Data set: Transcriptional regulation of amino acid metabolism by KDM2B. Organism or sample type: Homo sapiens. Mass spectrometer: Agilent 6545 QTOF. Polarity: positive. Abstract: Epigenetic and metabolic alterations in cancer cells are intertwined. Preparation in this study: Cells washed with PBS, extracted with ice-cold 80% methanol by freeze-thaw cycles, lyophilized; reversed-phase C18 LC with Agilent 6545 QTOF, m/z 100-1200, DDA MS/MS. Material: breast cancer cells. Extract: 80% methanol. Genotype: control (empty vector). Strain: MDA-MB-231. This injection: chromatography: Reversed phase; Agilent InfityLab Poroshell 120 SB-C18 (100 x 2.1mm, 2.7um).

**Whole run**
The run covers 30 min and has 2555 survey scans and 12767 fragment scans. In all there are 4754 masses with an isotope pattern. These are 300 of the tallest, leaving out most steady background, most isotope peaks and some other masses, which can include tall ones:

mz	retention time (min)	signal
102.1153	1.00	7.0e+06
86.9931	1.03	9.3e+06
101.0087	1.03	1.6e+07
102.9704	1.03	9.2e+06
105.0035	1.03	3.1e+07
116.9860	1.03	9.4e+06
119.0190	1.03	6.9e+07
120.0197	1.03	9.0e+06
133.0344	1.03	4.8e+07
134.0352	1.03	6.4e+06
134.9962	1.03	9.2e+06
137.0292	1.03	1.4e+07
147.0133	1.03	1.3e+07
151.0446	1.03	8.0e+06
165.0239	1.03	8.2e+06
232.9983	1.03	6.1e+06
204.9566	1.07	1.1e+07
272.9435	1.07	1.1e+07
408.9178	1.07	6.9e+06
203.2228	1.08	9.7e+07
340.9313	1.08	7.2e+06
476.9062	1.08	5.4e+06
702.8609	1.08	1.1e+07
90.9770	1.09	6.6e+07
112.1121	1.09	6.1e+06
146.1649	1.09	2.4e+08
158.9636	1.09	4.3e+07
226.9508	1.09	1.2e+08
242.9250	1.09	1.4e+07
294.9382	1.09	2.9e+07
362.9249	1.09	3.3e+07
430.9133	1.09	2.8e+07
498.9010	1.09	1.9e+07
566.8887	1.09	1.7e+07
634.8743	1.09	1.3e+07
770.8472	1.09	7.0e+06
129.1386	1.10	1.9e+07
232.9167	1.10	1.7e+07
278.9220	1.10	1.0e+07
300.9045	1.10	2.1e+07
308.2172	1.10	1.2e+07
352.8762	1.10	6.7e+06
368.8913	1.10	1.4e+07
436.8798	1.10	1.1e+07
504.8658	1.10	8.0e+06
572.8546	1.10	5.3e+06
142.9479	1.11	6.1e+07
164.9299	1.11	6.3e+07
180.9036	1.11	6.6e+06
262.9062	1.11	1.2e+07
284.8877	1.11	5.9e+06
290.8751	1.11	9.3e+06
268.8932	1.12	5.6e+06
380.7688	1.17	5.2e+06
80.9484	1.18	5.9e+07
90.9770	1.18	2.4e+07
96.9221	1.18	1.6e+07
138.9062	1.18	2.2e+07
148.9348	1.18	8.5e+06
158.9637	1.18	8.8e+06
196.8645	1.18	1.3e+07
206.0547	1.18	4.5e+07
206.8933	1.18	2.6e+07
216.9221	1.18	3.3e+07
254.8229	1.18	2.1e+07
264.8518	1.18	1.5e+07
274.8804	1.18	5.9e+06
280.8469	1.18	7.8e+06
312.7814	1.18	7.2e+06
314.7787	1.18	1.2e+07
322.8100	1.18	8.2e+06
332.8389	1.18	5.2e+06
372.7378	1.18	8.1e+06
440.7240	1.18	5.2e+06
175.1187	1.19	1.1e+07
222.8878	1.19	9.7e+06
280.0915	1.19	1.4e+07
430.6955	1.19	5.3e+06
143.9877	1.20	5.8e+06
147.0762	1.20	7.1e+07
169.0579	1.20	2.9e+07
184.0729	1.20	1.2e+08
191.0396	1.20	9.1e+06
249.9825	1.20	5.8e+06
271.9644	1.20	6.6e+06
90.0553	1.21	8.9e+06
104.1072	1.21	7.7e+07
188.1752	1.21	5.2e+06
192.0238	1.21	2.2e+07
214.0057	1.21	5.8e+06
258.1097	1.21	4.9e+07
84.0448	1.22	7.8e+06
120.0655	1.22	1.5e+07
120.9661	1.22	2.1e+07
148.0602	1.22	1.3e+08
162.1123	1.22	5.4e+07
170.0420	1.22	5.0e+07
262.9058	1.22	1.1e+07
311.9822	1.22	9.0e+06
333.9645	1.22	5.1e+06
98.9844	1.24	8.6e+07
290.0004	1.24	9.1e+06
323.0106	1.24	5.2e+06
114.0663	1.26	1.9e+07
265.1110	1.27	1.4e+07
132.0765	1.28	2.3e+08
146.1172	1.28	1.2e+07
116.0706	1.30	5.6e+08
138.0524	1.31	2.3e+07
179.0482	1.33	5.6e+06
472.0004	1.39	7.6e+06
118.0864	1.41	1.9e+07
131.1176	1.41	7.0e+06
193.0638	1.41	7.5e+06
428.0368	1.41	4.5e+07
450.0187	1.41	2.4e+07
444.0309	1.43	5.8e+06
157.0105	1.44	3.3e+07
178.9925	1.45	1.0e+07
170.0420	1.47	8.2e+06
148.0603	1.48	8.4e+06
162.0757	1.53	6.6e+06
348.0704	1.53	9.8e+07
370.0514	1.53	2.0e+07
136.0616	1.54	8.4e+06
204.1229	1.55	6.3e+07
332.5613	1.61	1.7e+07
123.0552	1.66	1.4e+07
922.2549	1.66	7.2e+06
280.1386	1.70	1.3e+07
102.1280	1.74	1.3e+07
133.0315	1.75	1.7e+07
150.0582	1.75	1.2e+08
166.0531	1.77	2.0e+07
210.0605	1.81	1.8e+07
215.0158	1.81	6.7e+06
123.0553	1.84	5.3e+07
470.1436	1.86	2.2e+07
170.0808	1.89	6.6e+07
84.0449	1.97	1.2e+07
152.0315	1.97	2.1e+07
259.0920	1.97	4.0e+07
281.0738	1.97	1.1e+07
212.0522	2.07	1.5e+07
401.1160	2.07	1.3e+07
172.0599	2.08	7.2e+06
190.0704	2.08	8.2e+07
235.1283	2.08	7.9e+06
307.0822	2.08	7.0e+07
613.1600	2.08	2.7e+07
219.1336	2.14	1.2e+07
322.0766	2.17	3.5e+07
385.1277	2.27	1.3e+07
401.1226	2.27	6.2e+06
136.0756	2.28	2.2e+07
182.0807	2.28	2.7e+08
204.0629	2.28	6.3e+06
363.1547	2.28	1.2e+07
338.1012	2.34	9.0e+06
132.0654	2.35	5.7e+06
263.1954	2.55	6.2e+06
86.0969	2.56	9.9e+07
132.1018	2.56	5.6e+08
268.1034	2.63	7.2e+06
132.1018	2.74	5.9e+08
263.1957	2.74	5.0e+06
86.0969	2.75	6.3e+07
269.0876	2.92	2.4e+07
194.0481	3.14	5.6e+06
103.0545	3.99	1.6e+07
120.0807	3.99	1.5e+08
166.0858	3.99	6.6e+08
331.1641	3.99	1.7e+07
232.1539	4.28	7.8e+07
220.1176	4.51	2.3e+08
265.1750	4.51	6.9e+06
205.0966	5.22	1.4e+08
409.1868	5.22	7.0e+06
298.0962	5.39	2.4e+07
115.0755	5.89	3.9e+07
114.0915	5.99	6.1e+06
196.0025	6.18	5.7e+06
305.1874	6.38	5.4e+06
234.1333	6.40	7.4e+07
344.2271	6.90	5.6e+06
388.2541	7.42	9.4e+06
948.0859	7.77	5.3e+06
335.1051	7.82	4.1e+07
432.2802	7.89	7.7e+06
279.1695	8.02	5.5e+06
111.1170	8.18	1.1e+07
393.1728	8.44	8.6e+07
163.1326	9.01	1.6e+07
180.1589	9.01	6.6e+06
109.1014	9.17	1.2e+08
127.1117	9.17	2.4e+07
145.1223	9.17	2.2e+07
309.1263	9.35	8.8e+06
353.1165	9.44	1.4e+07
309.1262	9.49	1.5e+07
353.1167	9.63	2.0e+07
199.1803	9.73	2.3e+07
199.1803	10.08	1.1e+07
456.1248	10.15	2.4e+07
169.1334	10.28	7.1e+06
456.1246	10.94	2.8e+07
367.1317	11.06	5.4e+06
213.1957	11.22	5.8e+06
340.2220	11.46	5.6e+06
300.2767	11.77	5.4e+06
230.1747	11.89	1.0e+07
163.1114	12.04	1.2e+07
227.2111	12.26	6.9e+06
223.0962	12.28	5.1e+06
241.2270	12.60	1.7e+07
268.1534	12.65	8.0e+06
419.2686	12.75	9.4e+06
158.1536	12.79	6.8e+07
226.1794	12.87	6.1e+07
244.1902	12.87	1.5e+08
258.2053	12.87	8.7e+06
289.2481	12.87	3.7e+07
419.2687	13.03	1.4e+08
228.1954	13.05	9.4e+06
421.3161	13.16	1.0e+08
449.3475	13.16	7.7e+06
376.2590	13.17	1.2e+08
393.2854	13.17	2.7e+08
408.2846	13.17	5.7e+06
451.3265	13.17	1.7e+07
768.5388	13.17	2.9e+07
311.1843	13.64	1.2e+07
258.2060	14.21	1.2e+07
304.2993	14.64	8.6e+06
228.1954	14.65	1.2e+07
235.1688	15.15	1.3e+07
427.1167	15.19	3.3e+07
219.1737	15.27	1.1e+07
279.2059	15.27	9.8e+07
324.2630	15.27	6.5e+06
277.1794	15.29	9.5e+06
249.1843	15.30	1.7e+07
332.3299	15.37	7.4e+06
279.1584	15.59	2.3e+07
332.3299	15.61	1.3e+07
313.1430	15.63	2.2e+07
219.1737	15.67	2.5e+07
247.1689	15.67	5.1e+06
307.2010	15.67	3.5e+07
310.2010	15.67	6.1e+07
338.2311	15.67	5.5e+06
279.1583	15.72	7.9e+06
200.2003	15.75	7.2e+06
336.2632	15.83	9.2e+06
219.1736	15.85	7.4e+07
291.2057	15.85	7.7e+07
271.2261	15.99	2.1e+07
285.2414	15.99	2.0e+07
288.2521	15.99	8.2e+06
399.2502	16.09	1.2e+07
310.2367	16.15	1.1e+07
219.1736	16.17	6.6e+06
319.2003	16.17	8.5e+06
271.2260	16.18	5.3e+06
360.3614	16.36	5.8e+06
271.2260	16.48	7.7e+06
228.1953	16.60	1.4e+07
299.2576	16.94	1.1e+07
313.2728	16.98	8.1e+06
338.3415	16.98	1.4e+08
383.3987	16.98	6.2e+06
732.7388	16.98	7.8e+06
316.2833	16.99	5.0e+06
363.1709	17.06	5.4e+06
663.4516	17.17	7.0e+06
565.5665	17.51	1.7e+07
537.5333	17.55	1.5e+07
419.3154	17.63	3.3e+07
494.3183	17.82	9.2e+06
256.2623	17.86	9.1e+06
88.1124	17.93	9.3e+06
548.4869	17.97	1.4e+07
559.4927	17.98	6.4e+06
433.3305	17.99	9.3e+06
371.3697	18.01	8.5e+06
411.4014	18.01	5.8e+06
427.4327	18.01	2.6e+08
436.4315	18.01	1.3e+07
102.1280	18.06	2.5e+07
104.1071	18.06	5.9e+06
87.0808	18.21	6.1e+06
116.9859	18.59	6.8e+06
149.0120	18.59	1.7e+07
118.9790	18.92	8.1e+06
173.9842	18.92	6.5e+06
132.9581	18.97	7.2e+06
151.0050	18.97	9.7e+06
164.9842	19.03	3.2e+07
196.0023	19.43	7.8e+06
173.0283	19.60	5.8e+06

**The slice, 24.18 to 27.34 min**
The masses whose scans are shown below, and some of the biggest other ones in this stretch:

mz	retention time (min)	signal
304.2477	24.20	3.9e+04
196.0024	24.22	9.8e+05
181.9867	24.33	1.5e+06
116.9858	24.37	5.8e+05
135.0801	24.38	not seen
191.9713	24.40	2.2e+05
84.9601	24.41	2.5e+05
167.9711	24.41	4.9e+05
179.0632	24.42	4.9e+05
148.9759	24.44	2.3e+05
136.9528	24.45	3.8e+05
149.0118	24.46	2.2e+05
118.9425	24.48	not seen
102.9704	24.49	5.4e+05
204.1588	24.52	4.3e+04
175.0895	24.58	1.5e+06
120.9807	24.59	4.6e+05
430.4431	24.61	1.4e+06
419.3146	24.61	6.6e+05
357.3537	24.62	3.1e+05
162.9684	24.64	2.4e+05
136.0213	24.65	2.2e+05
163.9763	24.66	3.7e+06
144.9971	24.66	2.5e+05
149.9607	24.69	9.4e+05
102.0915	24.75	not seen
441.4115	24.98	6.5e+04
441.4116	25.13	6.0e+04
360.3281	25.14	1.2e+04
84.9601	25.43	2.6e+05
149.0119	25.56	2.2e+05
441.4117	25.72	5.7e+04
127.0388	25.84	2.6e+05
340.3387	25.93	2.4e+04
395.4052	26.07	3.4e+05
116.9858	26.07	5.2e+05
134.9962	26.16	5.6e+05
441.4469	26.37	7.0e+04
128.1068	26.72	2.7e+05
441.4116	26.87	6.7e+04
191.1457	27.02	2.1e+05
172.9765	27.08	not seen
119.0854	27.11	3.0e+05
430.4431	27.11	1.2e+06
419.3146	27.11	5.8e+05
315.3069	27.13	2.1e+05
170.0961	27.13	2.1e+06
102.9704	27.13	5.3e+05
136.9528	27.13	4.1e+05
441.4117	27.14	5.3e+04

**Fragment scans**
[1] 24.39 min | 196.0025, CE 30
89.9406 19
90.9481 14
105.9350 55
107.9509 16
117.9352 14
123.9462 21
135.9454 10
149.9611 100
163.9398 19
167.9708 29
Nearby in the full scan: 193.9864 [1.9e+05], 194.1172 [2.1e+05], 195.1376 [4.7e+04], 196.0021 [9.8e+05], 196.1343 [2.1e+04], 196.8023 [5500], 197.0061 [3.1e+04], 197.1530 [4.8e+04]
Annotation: Likely inorganic or metal-containing ion.

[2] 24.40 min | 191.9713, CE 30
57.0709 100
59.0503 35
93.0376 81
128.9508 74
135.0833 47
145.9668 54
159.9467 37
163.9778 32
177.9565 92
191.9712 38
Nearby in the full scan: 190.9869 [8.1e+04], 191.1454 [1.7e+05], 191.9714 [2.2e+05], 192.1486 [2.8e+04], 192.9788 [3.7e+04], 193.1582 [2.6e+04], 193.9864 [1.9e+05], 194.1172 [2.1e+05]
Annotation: Likely inorganic or metal-containing ion.

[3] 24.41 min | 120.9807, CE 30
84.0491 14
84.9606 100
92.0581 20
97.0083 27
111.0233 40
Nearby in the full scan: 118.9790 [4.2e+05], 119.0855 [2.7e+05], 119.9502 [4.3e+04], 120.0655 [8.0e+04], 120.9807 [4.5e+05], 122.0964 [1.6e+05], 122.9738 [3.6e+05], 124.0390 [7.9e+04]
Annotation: Likely calcium adduct ion: CaC2H4NONa+. This scan alone may not settle the call.

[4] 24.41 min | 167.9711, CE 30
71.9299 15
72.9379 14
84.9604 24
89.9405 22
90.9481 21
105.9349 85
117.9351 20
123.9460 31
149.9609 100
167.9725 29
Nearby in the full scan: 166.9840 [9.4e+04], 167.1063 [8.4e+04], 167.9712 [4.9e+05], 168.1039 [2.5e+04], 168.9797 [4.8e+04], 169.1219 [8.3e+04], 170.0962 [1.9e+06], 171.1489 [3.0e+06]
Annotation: Likely inorganic or metal-containing ion.

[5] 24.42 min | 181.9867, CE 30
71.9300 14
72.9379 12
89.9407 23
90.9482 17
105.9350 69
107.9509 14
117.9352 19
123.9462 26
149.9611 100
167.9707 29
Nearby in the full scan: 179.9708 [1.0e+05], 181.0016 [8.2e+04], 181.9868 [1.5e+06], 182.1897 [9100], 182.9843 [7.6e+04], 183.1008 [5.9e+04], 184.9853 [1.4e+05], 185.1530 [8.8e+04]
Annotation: Likely inorganic or metal-containing ion.

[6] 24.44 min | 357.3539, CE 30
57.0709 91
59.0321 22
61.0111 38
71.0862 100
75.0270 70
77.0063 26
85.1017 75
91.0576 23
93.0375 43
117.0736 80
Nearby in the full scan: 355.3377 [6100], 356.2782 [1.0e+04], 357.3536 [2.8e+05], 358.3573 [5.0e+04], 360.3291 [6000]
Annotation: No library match. Formula: undetermined. Small ions: 85.1017 C6H13+, 71.0862 C5H11+.

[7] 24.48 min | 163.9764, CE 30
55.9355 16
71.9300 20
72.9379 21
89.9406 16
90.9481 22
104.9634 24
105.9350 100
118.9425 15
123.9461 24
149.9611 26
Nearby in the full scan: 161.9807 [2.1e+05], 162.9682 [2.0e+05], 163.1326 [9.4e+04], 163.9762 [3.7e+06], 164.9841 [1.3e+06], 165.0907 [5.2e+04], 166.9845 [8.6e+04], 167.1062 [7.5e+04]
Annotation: Likely inorganic or metal-containing ion.

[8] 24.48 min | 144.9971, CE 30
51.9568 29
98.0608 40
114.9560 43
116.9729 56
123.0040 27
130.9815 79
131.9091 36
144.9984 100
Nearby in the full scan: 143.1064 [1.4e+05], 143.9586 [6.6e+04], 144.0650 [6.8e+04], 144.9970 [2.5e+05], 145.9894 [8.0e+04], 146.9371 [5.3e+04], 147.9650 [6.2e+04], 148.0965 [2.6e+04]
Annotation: Likely inorganic or metal-containing ion.

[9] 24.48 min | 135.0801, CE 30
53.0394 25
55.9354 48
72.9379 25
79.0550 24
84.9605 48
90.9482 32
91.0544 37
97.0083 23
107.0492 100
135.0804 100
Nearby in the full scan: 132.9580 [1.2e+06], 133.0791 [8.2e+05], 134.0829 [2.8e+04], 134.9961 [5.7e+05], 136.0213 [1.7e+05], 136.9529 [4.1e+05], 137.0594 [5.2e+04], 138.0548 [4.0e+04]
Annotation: The ion is C9H11O+.

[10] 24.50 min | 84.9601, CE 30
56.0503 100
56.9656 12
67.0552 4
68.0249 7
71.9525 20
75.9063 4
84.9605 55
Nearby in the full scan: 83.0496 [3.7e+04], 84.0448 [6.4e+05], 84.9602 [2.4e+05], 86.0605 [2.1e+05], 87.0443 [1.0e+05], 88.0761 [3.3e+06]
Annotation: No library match. Formula: undetermined. Precursor loses CO to 56.9656.

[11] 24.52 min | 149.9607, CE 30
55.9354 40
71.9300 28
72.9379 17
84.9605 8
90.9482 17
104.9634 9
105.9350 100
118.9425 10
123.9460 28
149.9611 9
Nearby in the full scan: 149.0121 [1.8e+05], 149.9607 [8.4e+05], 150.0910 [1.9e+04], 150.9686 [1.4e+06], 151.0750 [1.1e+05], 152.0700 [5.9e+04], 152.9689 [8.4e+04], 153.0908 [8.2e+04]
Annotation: Likely inorganic or metal-containing ion.

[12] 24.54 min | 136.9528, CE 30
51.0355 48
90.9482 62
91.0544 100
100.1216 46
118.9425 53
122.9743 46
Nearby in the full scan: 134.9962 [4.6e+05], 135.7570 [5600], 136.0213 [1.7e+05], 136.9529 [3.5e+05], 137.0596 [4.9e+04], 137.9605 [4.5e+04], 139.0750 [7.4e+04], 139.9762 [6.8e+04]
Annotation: Likely iron adduct ion: FeCH5O4+. This scan alone may not settle the call.

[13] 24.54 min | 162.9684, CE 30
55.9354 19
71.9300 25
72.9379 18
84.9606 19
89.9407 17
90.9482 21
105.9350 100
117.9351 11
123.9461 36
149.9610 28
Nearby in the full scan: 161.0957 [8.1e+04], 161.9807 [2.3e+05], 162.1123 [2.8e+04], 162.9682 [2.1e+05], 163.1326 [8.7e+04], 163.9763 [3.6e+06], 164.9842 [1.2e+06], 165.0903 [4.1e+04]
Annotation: Likely inorganic or metal-containing ion.

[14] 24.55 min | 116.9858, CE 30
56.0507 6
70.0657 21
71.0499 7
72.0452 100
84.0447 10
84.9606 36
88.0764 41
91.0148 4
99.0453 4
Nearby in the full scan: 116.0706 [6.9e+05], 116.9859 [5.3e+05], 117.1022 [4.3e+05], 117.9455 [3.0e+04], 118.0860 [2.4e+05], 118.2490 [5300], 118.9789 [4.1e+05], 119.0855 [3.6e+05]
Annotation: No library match. Formula: undetermined. Precursor loses CH4O to 84.9606.

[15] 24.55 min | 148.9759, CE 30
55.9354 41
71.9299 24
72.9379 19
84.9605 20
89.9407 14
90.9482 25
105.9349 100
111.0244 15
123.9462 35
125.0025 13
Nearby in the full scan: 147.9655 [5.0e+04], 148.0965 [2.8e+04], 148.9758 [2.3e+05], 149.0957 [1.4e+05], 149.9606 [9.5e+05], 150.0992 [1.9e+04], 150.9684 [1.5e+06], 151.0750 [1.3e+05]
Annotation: Likely inorganic or metal-containing ion.

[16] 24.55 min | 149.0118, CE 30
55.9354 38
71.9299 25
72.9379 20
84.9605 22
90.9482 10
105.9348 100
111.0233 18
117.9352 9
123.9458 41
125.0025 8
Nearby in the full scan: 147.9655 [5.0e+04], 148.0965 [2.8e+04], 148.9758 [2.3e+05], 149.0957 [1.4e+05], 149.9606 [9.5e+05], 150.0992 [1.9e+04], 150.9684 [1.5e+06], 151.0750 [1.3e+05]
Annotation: Likely inorganic or metal-containing ion.

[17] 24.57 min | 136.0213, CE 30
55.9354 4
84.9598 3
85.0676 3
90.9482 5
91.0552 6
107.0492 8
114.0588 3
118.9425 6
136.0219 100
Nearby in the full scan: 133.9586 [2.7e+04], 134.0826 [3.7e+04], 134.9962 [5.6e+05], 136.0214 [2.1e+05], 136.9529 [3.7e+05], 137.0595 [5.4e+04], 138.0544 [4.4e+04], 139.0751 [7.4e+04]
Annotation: Ion formula probably C7H6NS+. This scan alone may not settle the call.

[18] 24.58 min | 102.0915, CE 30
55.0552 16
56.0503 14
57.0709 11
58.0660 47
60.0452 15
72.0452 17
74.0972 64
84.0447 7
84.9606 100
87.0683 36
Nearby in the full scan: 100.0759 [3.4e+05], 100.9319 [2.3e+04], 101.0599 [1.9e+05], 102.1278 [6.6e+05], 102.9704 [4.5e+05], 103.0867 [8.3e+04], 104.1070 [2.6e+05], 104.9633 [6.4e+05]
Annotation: Ion formula probably C5H12NO+.
Peaks: 55.0552 C4H7+ (CH5NO lost) | 56.0503 C3H6N+ (C2H6O lost) | 57.0709 C4H9+ (CH3NO lost) | 58.0660 C3H8N+ (C2H4O lost) | 60.0452 C2H6NO+ (C3H6 lost) | 72.0452 C3H6NO+ (C2H6 lost) | 74.0972 C4H12N+ (CO lost)

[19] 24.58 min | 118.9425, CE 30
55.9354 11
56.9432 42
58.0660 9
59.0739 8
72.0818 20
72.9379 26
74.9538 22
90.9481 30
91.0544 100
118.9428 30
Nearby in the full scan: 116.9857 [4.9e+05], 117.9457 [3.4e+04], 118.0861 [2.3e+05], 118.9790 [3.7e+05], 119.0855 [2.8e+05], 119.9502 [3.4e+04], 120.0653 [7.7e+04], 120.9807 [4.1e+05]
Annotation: Likely iron adduct ion: FeCH3O3+.

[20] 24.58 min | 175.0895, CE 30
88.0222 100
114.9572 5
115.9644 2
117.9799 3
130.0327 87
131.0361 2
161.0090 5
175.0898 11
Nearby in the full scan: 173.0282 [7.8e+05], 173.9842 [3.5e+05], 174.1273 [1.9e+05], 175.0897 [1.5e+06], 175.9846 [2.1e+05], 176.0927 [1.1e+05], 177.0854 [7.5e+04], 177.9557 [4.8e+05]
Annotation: C7H15N2OS+; most likely C7H14N2OS as [M+H]+. No structure assigned.
Peaks: 88.0222 C3H6NS+ (C4H9NO lost) | 130.0327 C5H8NOS+ (C2H7N lost) | 175.0898 C7H15N2OS+ (precursor)
Candidates for C7H14N2OS [M+H]+, with the chance of each: N,N-dimethylmorpholine-4-carbothioamide, CN(C)C(=S)N1CCOCC1 (0.36) | none of these (0.64)

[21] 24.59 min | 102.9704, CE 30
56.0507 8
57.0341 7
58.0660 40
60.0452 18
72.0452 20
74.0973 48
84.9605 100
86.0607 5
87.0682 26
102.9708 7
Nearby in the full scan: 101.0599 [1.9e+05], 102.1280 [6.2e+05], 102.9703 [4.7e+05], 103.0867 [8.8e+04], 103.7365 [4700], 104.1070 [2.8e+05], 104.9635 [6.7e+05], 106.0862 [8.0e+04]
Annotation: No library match. Formula: undetermined. Precursor loses H2O to 84.9605.

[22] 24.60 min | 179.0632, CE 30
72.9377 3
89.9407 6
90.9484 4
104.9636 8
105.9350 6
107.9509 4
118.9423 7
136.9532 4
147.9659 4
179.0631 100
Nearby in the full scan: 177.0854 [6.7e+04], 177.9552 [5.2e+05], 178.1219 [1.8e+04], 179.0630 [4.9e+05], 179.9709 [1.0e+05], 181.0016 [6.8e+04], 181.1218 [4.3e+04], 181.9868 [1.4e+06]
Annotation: Likely inorganic or metal-containing ion.

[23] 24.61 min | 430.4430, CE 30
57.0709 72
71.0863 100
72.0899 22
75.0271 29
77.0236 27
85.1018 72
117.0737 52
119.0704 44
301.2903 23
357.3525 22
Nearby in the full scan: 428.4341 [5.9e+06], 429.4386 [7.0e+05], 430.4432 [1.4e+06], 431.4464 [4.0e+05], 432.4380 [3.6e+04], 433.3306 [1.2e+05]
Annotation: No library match. Formula: undetermined. Small ions: 119.0704 C5H11O3+, 85.1018 C6H13+, 77.0236 C2H5O3+, 71.0863 C5H11+.

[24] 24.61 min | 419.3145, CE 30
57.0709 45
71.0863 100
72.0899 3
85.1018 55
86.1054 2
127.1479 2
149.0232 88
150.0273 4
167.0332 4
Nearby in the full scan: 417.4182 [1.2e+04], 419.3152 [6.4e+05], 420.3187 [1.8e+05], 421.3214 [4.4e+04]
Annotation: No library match. Formula: undetermined. Small ions: 85.1018 C6H13+, 71.0863 C5H11+.

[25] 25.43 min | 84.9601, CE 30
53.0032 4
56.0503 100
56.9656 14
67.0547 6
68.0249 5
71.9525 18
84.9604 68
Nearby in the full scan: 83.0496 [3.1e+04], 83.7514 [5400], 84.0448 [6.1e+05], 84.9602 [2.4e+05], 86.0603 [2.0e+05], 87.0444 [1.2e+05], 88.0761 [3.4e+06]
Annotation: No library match. Formula: undetermined. Precursor loses CO to 56.9656.

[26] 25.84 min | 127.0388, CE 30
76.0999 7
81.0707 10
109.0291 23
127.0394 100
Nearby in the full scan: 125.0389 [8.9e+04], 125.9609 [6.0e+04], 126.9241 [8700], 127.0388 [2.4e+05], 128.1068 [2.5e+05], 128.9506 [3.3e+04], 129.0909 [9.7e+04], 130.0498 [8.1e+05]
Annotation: The ion is C6H7O3+.
Peaks: 109.0291 C6H5O2+ (H2O lost) | 127.0394 C6H7O3+ (precursor)

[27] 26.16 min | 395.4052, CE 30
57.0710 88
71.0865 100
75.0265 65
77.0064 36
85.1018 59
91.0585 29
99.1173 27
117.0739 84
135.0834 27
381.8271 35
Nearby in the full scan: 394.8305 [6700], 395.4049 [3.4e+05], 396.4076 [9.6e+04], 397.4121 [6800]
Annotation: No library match. Formula: undetermined. Small ions: 99.1173 C7H15+, 85.1018 C6H13+.

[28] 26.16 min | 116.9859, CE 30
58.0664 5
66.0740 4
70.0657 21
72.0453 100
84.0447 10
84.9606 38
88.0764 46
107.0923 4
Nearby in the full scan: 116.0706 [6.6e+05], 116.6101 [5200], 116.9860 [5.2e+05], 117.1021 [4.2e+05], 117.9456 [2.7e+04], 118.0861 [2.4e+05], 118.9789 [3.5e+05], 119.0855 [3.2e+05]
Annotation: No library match. Formula: undetermined. Precursor loses CH4O to 84.9606.

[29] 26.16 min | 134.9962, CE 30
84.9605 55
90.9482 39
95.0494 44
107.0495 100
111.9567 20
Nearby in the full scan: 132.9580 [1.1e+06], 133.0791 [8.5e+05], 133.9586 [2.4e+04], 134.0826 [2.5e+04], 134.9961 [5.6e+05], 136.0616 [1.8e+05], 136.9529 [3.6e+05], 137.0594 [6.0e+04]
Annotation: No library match. Formula: undetermined.

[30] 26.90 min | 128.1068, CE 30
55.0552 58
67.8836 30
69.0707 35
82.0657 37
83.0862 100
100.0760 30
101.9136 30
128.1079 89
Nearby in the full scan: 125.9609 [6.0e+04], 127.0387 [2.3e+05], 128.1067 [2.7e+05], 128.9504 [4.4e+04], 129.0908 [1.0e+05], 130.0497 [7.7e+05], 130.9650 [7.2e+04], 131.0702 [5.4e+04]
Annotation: The ion is C7H14NO+.
Peaks: 55.0552 C4H7+ (C3H7NO lost) | 69.0707 C5H9+ (C2H5NO lost) | 82.0657 C5H8N+ (C2H6O lost) | 83.0862 C6H11+ (CH3NO lost) | 100.0760 C5H10NO+ (C2H4 lost) | 128.1079 C7H14NO+ (precursor)

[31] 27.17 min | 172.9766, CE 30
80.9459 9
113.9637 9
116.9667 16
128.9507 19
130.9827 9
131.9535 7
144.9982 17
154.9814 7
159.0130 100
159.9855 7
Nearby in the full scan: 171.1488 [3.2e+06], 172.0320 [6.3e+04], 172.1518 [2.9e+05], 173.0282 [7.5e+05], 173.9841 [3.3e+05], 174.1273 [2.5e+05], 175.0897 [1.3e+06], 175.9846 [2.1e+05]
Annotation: Likely inorganic or metal-containing ion.

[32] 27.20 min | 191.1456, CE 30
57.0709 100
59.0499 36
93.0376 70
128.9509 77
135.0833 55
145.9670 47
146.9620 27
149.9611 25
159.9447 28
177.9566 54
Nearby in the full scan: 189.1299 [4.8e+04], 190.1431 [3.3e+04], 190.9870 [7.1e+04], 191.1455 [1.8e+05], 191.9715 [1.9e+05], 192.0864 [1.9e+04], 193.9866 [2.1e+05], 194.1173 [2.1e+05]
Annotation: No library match. Formula: undetermined. Precursor loses C4H8 to 135.0833. Small ions: 59.0499 C3H7O+.

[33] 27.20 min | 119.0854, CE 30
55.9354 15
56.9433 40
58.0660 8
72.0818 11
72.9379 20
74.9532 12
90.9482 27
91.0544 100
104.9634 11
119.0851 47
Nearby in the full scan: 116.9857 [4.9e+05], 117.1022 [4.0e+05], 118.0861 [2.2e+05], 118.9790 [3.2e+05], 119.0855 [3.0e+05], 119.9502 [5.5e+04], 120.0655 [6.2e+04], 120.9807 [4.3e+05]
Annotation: The ion is C9H11+. May be an in-source fragment. The spectrum may be mixed.

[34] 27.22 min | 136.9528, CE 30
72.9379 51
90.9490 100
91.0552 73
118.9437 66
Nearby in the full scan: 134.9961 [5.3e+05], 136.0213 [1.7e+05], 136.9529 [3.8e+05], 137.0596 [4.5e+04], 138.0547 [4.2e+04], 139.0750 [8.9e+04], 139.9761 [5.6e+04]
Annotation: Likely inorganic or metal-containing ion.

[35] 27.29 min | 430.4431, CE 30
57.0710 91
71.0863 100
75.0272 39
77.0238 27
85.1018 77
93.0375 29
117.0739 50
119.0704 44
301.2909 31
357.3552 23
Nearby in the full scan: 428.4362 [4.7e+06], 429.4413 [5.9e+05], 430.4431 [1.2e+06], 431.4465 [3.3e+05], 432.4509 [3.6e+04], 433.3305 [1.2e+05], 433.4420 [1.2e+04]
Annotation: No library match. Formula: undetermined. Small ions: 119.0704 C5H11O3+, 85.1018 C6H13+, 77.0238 C2H5O3+, 71.0863 C5H11+.

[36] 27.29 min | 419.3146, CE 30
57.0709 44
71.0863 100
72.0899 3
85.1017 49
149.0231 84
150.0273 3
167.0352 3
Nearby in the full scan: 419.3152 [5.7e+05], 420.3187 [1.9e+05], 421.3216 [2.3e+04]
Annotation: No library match. Formula: undetermined. Small ions: 85.1017 C6H13+, 71.0863 C5H11+.

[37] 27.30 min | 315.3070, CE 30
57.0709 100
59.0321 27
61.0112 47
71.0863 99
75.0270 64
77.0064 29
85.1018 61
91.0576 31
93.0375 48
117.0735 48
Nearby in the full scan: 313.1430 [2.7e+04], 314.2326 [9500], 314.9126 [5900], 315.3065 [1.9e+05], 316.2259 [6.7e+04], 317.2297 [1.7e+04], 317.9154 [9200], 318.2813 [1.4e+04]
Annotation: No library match. Formula: undetermined. Small ions: 85.1018 C6H13+, 71.0863 C5H11+.

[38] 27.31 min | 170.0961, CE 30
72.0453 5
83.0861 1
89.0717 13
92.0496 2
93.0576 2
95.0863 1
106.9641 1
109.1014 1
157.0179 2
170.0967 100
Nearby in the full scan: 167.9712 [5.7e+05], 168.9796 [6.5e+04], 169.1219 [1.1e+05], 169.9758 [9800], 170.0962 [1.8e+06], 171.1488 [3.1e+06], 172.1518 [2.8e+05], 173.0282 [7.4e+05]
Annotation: The ion is C12H12N+.

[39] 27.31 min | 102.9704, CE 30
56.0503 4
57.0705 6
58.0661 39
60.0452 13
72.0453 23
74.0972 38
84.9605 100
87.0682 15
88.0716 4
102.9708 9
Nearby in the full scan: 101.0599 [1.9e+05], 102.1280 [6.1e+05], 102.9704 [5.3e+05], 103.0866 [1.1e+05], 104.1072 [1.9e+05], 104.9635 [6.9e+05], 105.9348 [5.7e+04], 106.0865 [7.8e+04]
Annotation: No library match. Formula: undetermined. Precursor loses H2O to 84.9605.

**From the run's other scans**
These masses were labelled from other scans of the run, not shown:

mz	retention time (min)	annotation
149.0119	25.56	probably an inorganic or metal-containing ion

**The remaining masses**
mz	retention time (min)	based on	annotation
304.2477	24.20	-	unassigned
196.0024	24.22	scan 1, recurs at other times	probably an inorganic or metal-containing ion (perhaps background, or a peak's tail)
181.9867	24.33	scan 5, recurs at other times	probably an inorganic or metal-containing ion (perhaps background, or a peak's tail)
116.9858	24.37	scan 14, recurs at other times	unassigned (perhaps background, or a peak's tail)
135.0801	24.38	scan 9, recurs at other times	probably C9H11O+ (not in the survey scan, so doubtful) (perhaps background, or a peak's tail)
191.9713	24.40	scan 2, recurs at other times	probably an inorganic or metal-containing ion (perhaps background, or a peak's tail)
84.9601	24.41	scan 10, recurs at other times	unassigned (perhaps background, or a peak's tail)
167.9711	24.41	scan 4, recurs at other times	probably an inorganic or metal-containing ion (perhaps background, or a peak's tail)
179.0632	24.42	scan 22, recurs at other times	probably an inorganic or metal-containing ion (perhaps background, or a peak's tail)
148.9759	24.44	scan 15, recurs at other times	probably an inorganic or metal-containing ion (perhaps background, or a peak's tail)
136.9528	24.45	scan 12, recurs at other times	probably an iron adduct ion (perhaps background, or a peak's tail)
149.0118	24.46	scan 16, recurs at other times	probably an inorganic or metal-containing ion (perhaps background, or a peak's tail)
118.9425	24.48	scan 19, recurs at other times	probably an iron adduct ion (not in the survey scan, so doubtful) (perhaps background, or a peak's tail)
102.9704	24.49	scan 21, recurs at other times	unassigned (perhaps background, or a peak's tail)
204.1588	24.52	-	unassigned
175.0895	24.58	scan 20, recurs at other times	probably C7H14N2OS [M+H]+ (perhaps background, or a peak's tail)
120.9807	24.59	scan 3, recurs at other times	probably a calcium adduct ion (perhaps background, or a peak's tail)
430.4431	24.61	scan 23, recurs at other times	unassigned (perhaps background, or a peak's tail)
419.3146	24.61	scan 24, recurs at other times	unassigned (perhaps background, or a peak's tail)
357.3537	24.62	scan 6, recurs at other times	unassigned (perhaps background, or a peak's tail)
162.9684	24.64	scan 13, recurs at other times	probably an inorganic or metal-containing ion (perhaps background, or a peak's tail)
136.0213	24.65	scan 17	tentatively C7H6NS+
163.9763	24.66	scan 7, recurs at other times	probably an inorganic or metal-containing ion (perhaps background, or a peak's tail)
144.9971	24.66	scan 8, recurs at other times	probably an inorganic or metal-containing ion (perhaps background, or a peak's tail)
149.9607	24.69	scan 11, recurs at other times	probably an inorganic or metal-containing ion (perhaps background, or a peak's tail)
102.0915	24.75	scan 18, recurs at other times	tentatively C5H12NO+ (not in the survey scan, so doubtful) (perhaps background, or a peak's tail)
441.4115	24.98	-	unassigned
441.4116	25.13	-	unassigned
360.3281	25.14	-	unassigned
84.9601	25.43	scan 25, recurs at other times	unassigned (perhaps background, or a peak's tail)
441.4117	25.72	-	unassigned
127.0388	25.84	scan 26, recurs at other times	C6H7O3+ (perhaps background, or a peak's tail)
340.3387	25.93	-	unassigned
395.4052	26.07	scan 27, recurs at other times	unassigned (perhaps background, or a peak's tail)
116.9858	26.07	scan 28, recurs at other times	unassigned (perhaps background, or a peak's tail)
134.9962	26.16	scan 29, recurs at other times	unassigned (perhaps background, or a peak's tail)
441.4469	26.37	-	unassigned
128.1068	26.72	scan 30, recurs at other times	C7H14NO+ (perhaps background, or a peak's tail)
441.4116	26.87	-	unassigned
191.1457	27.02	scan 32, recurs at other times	unassigned (perhaps background, or a peak's tail)
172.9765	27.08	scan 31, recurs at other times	probably an inorganic or metal-containing ion (not in the survey scan, so doubtful) (perhaps background, or a peak's tail)
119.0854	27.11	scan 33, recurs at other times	probably C9H11+ (the spectrum may be mixed) (perhaps background, or a peak's tail)
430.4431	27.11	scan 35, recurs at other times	unassigned (perhaps background, or a peak's tail)
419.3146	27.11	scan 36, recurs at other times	unassigned (perhaps background, or a peak's tail)
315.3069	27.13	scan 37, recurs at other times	unassigned (perhaps background, or a peak's tail)
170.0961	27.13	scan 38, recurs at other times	probably C12H12N+ (perhaps background, or a peak's tail)
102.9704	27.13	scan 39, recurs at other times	unassigned (perhaps background, or a peak's tail)
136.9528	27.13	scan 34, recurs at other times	probably an inorganic or metal-containing ion (perhaps background, or a peak's tail)
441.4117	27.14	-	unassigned